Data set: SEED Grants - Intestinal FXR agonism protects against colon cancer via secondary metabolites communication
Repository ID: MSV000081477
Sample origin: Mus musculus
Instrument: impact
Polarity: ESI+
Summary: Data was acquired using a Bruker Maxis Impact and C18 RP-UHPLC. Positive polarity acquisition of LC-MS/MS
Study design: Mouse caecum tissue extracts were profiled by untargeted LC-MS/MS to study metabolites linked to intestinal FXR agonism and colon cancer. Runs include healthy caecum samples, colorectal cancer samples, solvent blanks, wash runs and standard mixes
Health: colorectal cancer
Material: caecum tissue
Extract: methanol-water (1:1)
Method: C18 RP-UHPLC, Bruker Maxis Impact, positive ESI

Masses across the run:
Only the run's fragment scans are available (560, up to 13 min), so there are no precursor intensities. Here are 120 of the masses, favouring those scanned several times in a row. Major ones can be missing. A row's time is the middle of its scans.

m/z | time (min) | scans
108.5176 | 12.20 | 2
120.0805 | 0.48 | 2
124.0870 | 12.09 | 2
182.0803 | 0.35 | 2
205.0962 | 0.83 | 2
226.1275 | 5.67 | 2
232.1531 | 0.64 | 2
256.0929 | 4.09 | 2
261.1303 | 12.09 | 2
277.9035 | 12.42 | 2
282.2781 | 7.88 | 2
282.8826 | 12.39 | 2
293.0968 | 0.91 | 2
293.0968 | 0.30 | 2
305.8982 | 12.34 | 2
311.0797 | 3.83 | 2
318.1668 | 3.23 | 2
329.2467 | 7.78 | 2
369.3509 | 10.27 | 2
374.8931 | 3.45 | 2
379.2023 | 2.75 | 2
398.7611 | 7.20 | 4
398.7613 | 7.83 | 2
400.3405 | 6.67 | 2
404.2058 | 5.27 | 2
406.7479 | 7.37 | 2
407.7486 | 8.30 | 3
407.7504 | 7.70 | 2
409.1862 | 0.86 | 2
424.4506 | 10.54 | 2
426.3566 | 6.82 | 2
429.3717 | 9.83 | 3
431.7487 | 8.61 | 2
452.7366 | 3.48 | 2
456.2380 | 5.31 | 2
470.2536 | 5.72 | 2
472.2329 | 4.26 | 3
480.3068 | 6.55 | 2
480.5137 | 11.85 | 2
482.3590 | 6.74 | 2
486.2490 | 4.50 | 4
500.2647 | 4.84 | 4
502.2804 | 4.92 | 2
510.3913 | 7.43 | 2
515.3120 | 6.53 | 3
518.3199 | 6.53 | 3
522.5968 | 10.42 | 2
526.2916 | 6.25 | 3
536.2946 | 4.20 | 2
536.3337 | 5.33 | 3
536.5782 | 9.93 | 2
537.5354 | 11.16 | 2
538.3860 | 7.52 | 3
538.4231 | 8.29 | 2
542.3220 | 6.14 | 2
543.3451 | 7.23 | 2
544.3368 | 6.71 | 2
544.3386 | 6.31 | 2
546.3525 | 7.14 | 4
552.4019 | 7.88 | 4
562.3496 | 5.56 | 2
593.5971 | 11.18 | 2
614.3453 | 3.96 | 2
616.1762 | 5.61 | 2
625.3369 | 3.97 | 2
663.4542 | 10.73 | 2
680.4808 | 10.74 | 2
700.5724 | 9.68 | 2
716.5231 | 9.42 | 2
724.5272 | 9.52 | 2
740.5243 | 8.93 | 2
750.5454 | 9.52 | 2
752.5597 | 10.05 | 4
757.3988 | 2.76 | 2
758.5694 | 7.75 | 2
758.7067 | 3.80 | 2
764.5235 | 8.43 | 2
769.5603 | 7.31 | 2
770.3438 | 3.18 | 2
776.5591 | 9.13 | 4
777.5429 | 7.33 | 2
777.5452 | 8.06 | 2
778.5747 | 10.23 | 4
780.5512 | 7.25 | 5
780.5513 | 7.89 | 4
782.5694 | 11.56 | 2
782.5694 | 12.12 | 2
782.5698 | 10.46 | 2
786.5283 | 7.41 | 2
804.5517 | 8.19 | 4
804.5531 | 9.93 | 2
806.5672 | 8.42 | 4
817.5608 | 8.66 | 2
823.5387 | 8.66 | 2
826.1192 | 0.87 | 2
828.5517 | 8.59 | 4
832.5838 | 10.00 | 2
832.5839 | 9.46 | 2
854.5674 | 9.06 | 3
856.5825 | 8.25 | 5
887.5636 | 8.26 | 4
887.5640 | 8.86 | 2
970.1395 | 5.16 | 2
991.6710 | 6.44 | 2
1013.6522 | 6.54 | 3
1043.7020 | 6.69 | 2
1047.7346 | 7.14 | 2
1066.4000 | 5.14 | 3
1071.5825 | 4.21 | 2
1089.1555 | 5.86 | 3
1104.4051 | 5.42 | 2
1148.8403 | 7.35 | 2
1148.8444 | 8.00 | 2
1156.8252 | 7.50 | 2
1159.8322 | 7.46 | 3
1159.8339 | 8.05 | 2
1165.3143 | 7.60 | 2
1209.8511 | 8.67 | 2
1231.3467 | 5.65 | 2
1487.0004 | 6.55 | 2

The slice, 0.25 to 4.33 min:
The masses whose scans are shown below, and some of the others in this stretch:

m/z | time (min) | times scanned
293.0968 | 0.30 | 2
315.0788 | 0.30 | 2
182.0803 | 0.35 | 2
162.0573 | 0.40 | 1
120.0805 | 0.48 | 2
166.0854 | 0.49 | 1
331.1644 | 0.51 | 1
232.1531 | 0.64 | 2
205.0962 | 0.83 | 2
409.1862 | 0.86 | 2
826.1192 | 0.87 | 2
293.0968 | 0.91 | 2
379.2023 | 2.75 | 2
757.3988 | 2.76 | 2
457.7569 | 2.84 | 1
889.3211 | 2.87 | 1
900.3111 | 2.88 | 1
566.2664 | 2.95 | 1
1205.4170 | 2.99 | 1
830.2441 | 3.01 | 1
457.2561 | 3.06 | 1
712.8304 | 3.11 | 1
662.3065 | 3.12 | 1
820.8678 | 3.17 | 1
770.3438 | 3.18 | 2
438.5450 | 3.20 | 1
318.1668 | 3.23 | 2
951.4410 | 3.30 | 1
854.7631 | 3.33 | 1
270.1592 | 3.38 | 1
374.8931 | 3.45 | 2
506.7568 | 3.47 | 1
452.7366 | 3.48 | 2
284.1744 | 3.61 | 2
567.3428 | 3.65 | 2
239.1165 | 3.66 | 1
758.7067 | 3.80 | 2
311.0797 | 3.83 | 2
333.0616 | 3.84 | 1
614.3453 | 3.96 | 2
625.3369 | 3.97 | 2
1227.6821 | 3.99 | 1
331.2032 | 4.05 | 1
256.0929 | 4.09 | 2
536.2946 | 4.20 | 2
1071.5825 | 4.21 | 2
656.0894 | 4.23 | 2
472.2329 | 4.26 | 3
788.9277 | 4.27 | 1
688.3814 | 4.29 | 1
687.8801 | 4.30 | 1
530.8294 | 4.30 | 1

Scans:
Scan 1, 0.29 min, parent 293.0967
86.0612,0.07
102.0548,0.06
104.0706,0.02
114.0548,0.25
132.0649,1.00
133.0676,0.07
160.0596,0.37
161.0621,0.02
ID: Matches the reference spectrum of EDTA. Formula C10H16N2O8, ion [M+H]+, structure O=C(O)CN(CCN(CC(=O)O)CC(=O)O)CC(=O)O. (Organic acids and derivatives > Carboxylic acids and derivatives).
Peak formulas, by exact mass: 102.0548 C4H8NO2+ | 104.0706 C4H10NO2+ | 114.0548 C5H8NO2+ | 132.0649 C5H10NO3+ | 160.0596 C6H10NO4+

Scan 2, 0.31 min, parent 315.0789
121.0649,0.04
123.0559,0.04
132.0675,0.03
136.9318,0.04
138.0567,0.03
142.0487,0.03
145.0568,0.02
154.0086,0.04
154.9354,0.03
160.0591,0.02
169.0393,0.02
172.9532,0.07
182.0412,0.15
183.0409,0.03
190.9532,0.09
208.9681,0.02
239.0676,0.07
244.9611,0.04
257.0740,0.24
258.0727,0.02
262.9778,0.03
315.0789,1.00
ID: Appears at about the same time as scan 1, and together they fit one molecule, C10H16N2O8, as [M+H]+ there and [M+Na]+ here. Tentatively EDTA, O=C(O)CN(CCN(CC(=O)O)CC(=O)O)CC(=O)O (C10H16N2O8, [M+Na]+). (p = 0.58). Likely class: Carboxylic acids and derivatives.
Peak formulas, by exact mass: 121.0649 C8H9O+ | 123.0559 C6H7N2O+ | 132.0675 C8H8N2+• | 142.0487 C6H8NO3+ | 160.0591 C6H10NO4+ | 182.0412 C6H9NNaO4+ | 257.0740 C8H14N2NaO6+ (C2H2O2 lost) | 315.0789 C10H16N2NaO8+ precursor
Structure candidates for C10H16N2O8 [M+Na]+, most likely first: EDTA, O=C(O)CN(CCN(CC(=O)O)CC(=O)O)CC(=O)O (0.58) | something else (0.42)

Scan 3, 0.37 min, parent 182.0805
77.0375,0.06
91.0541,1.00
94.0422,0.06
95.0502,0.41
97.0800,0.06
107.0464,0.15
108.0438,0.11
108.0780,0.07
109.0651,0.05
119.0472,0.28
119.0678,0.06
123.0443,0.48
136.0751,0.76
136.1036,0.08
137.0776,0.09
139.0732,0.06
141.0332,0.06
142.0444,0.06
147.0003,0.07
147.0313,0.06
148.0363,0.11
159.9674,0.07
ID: [M+H]+ of C9H11NO3, probably Tyrosine, NC(Cc1ccc(O)cc1)C(=O)O. (p = 0.83). Likely class: Carboxylic acids and derivatives. A better scan would help confirm this.
Peak formulas, by exact mass: 77.0375 C6H5+ phenyl | 91.0541 C7H7+ benzyl/tropylium | 108.0438 C6H6NO+ (C3H6O2 lost) | 109.0651 C7H9O+ (C2H3NO2 lost) | 123.0443 C7H7O2+ (C2H5NO lost) | 136.0751 C8H10NO+ tyrosine immonium
Structure candidates for C9H11NO3 [M+H]+, most likely first: Tyrosine, NC(Cc1ccc(O)cc1)C(=O)O (0.83) | something else (0.17)

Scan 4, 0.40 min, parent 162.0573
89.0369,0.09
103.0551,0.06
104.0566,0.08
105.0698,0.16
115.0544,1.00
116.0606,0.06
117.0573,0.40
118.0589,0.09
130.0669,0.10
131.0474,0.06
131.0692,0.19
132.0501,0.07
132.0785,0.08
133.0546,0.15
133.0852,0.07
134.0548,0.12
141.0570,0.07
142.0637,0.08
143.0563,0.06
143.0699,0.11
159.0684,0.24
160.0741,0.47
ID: No formula scored well. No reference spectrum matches.

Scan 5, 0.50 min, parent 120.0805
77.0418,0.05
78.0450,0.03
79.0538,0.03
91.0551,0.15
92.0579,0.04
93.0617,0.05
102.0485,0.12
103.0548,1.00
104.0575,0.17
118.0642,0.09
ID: Ion formula C8H10N+; adduct and structure open. A better scan would help confirm this. (p = 0.98).
Peak formulas, by exact mass: 103.0548 C8H7+ (NH3 lost)

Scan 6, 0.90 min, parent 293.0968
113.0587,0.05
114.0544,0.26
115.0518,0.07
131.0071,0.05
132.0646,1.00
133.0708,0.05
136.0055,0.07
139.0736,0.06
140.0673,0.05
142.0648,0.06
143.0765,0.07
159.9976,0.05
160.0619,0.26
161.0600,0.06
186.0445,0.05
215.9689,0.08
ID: Tentatively EDTA, O=C(O)CN(CCN(CC(=O)O)CC(=O)O)CC(=O)O (C10H16N2O8, [M+H]+). (p = 0.55). Likely class: Carboxylic acids and derivatives.
Peak formulas, by exact mass: 113.0587 C6H9O2+ | 114.0544 C5H8NO2+ | 132.0646 C5H10NO3+ | 160.0619 C9H8N2O+•
Structure candidates for C10H16N2O8 [M+H]+, most likely first: EDTA, O=C(O)CN(CCN(CC(=O)O)CC(=O)O)CC(=O)O (0.55) | CC(=O)ON(CCN(CC(=O)O)CC(=O)O)CC(=O)O (0.05) | O=CC(O)N(CCN(CC(=O)O)CC(=O)O)CC(=O)O (0.05) | something else (0.35)

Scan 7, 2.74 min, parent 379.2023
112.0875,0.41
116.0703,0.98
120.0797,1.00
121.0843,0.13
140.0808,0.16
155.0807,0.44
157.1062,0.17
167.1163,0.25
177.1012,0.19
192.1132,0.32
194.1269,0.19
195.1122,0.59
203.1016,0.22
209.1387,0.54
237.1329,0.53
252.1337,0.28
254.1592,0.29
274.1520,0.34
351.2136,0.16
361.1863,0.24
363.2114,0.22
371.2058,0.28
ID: By mass alone: 140.0808 C6H10N3O+, 120.0797 C8H10N+, 116.0703 C5H10NO2+. No formula scored well. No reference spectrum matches.

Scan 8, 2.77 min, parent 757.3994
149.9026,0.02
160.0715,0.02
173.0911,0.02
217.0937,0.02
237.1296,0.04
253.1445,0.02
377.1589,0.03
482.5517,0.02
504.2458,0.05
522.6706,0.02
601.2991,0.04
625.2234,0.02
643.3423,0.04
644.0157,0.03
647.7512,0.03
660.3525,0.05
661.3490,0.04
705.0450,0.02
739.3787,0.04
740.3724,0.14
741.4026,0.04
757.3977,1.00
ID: Likely formula C35H52N10O9 ([M+H]+, ion C35H53N10O9+). A better scan would help confirm this. (p = 0.71).
Peak formulas, by exact mass: 160.0715 C5H10N3O3+ | 173.0911 C7H13N2O3+ | 253.1445 C15H17N4+ | 660.3525 C31H48N8O8+• | 661.3490 C32H49N6O9+ (C3H4N4 lost) | 740.3724 C35H50N9O9+ (NH3 lost) | 757.3977 C35H53N10O9+ precursor
Structure candidates, most likely first: [des-Phe(8), des-Arg(9)]-bradykinin, N=C(N)NCCCC(N)C(=O)N1CCCC1C(=O)N1CCCC1C(=O)NCC(=O)NC(Cc1ccccc1)C(=O)NC(CO)C(=O)N1CCCC1C(=O)O as [M+H]+ (0.25) | CC(C)CC1NC(=O)C(Cc2c[nH]c3ccccc23)NC(=O)C(C)NC(=O)C(CC(N)=O)NC(=O)C2CCCN2C(=O)C(C(C)O)NC(=O)CNC1=O as [M+NH4]+ (0.03) | something else (0.72)

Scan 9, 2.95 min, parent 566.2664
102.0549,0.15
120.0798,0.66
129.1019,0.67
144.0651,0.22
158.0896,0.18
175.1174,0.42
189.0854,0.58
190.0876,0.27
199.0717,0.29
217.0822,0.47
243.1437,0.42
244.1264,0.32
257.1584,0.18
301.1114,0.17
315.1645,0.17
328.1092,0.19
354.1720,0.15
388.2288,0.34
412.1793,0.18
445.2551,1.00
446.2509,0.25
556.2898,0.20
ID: By mass alone: 144.0651 C6H10NO3+, 120.0798 C8H10N+, 102.0549 C4H8NO2+. No formula scored well. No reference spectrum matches.

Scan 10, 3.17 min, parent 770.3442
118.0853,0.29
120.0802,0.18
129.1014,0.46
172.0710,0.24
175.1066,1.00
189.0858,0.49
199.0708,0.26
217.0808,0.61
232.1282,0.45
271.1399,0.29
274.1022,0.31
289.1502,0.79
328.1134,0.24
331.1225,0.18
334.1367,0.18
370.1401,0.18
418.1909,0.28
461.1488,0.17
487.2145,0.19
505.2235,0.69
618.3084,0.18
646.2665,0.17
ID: By mass alone: 120.0802 C8H10N+, 118.0853 C5H12NO2+. No formula scored well. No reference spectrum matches.

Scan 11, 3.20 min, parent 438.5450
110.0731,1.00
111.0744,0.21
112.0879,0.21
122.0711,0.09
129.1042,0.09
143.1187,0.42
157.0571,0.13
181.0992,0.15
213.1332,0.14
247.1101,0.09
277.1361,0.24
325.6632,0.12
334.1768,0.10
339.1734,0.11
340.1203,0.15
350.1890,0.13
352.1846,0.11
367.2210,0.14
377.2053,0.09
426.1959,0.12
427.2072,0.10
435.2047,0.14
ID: No formula scored well. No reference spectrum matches.

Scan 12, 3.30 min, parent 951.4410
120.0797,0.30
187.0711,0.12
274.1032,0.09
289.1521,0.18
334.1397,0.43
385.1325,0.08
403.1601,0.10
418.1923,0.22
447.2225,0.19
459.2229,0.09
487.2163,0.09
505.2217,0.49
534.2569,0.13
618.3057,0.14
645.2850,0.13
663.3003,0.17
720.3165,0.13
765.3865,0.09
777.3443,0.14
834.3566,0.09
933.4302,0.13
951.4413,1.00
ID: Losses from the precursor: H2O to 933.4302. By mass alone: 120.0797 C8H10N+. No formula scored well. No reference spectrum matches.

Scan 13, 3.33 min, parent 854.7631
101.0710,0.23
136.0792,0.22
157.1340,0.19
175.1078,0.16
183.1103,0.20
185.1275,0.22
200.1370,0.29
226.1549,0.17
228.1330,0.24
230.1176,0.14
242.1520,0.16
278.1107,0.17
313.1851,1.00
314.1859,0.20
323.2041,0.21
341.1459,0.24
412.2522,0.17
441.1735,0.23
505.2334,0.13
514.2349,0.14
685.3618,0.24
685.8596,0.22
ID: By mass alone: 157.1340 C8H17N2O+, 101.0710 C4H9N2O+. No formula scored well. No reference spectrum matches.

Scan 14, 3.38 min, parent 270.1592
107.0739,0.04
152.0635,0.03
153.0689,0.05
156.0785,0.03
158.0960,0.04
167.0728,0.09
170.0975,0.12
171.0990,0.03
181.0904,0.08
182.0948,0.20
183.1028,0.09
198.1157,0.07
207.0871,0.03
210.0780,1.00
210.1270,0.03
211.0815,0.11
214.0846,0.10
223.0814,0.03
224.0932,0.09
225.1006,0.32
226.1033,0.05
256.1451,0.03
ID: Likely formula C16H19N3O ([M+H]+, ion C16H20N3O+). (p = 0.78).
Peak formulas, by exact mass: 153.0689 C12H9+ | 158.0960 C11H12N+ | 182.0948 C13H12N+ (C3H8N2O lost) | 210.0780 C13H10N2O+• | 225.1006 C14H13N2O+ (C2H7N lost)

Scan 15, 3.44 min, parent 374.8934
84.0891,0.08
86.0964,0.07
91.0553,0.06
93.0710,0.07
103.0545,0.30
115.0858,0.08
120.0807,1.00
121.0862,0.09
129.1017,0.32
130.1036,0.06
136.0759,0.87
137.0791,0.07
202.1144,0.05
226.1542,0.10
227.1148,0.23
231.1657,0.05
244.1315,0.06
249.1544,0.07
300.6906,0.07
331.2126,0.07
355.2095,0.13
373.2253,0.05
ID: By mass alone: 136.0759 C8H10NO+, 120.0807 C8H10N+, 115.0858 C5H11N2O+, 103.0545 C8H7+, 86.0964 C5H12N+. No formula scored well. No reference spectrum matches.

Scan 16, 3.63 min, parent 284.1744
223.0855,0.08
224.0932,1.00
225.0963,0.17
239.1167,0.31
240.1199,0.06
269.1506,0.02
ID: [M+H]+ of C17H21N3O, probably Atglistatin, CN(C)C(=O)Nc1cccc(-c2ccc(N(C)C)cc2)c1. (p = 0.85). Likely class: Benzene and substituted derivatives.
Peak formulas, by exact mass: 224.0932 C14H12N2O+• | 239.1167 C15H15N2O+ (C2H7N lost)
Structure candidates for C17H21N3O [M+H]+, most likely first: Atglistatin, CN(C)C(=O)Nc1cccc(-c2ccc(N(C)C)cc2)c1 (0.85) | 3-[4-[4-(dimethylamino)phenyl]phenyl]-1,1-dimethylurea, CN(C)C(=O)Nc1ccc(-c2ccc(N(C)C)cc2)cc1 (0.03) | something else (0.12)

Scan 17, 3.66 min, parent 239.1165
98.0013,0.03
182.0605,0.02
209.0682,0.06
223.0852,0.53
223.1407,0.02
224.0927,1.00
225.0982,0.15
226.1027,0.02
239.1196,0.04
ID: Ranked ion formulas (unconfirmed): C15H15N2O+ 0.70. Top candidate: [M+H]+ of C15H14N2O. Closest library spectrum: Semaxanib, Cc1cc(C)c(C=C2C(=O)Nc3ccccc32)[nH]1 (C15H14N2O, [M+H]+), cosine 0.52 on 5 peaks; too weak to name it.

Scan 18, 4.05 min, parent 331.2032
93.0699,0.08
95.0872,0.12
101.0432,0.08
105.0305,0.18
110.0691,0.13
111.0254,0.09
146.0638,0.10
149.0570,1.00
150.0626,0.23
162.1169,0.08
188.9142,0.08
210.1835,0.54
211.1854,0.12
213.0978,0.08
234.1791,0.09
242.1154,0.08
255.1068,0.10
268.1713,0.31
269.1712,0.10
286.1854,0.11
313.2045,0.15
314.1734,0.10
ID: By mass alone: 93.0699 C7H9+. No formula scored well. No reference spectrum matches.

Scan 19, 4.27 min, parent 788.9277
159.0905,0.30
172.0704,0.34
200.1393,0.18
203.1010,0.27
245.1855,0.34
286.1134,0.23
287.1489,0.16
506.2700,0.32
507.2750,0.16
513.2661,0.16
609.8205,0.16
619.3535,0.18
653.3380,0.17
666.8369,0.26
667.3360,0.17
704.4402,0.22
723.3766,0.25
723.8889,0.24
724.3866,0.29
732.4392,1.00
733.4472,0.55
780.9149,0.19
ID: By mass alone: 172.0704 C6H10N3O3+, 159.0905 C10H11N2+. No formula scored well. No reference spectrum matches.

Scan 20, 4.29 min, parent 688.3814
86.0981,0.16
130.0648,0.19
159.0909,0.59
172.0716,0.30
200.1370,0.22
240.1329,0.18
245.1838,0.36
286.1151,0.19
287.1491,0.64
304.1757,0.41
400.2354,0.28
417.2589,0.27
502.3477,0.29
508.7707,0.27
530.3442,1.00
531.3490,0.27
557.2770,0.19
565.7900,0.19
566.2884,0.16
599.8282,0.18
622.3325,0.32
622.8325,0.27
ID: By mass alone: 159.0909 C10H11N2+, 130.0648 C9H8N+. No formula scored well. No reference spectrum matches.

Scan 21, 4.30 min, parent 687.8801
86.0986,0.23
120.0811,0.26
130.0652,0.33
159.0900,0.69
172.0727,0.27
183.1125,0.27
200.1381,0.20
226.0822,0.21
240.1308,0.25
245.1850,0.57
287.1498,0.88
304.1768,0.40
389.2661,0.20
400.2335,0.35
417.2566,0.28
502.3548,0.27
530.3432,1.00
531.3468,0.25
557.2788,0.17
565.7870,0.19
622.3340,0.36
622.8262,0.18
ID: By mass alone: 130.0652 C9H8N+, 120.0811 C8H10N+. No formula scored well. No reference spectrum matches.

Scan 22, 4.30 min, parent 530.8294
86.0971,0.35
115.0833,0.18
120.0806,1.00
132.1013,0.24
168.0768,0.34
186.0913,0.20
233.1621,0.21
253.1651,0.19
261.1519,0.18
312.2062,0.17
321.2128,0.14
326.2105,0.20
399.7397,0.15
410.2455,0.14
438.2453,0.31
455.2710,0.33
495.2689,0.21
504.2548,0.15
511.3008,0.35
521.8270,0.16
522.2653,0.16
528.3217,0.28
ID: By mass alone: 120.0806 C8H10N+, 86.0971 C5H12N+. No formula scored well. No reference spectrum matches.

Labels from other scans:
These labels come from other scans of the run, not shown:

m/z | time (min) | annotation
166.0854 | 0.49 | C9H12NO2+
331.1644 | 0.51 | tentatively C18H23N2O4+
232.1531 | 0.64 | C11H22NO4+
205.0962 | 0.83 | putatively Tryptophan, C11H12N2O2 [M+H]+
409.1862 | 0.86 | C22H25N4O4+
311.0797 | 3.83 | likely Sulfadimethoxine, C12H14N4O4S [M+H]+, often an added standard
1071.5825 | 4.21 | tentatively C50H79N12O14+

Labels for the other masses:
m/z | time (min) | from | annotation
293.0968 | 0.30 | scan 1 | putatively EDTA, C10H16N2O8 [M+H]+, usually a lab contaminant
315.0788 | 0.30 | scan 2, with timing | probably [M+Na]+ of the molecule that gives 293.0968 (putatively EDTA), usually a lab contaminant
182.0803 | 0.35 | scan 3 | likely Tyrosine, C9H11NO3 [M+H]+
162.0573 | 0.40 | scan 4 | unlabelled
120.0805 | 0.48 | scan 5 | probably C8H10N+
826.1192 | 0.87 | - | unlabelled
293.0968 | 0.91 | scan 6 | tentatively EDTA, C10H16N2O8 [M+H]+, usually a lab contaminant
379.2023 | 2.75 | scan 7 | unlabelled
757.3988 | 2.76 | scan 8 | probably C35H52N10O9 [M+H]+
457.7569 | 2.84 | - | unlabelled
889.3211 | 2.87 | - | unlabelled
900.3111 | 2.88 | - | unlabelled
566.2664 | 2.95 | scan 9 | unlabelled
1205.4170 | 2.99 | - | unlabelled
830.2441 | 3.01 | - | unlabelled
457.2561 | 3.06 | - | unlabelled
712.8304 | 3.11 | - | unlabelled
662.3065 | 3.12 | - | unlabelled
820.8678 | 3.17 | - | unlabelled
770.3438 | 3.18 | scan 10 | unlabelled
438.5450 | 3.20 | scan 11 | unlabelled
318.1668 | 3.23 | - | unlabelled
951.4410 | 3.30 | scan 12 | unlabelled
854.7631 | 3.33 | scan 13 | unlabelled
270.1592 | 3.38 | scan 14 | probably C16H19N3O [M+H]+
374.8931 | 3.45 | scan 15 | unlabelled
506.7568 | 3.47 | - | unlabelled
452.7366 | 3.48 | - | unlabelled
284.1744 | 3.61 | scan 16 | likely Atglistatin, C17H21N3O [M+H]+
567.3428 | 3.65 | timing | probably [2M+H]+ of the molecule that gives 284.1744 (likely Atglistatin)
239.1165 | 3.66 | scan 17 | unlabelled
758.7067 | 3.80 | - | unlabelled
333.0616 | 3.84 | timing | probably [M+Na]+ of the molecule that gives 311.0797 (likely Sulfadimethoxine), often an added standard
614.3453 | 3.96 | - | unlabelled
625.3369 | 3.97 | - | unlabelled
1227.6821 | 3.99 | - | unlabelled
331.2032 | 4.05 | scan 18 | unlabelled
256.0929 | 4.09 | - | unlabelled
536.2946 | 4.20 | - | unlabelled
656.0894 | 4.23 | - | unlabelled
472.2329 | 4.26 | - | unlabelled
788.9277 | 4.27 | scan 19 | unlabelled
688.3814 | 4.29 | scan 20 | unlabelled
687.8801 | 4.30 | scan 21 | unlabelled
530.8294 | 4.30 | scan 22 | unlabelled

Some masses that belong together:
- At 0.30 min, 2 masses probably come from one molecule, putatively EDTA (C10H16N2O8), usually a lab contaminant: 293.0968 [M+H]+ and 315.0788 [M+Na]+.
- At 3.61 min, 2 masses probably come from one molecule, likely Atglistatin (C17H21N3O): 284.1744 [M+H]+ and 567.3428 [2M+H]+.
- At 3.83 min, 2 masses probably come from one molecule, likely Sulfadimethoxine (C12H14N4O4S), often an added standard: 311.0797 [M+H]+ and 333.0616 [M+Na]+.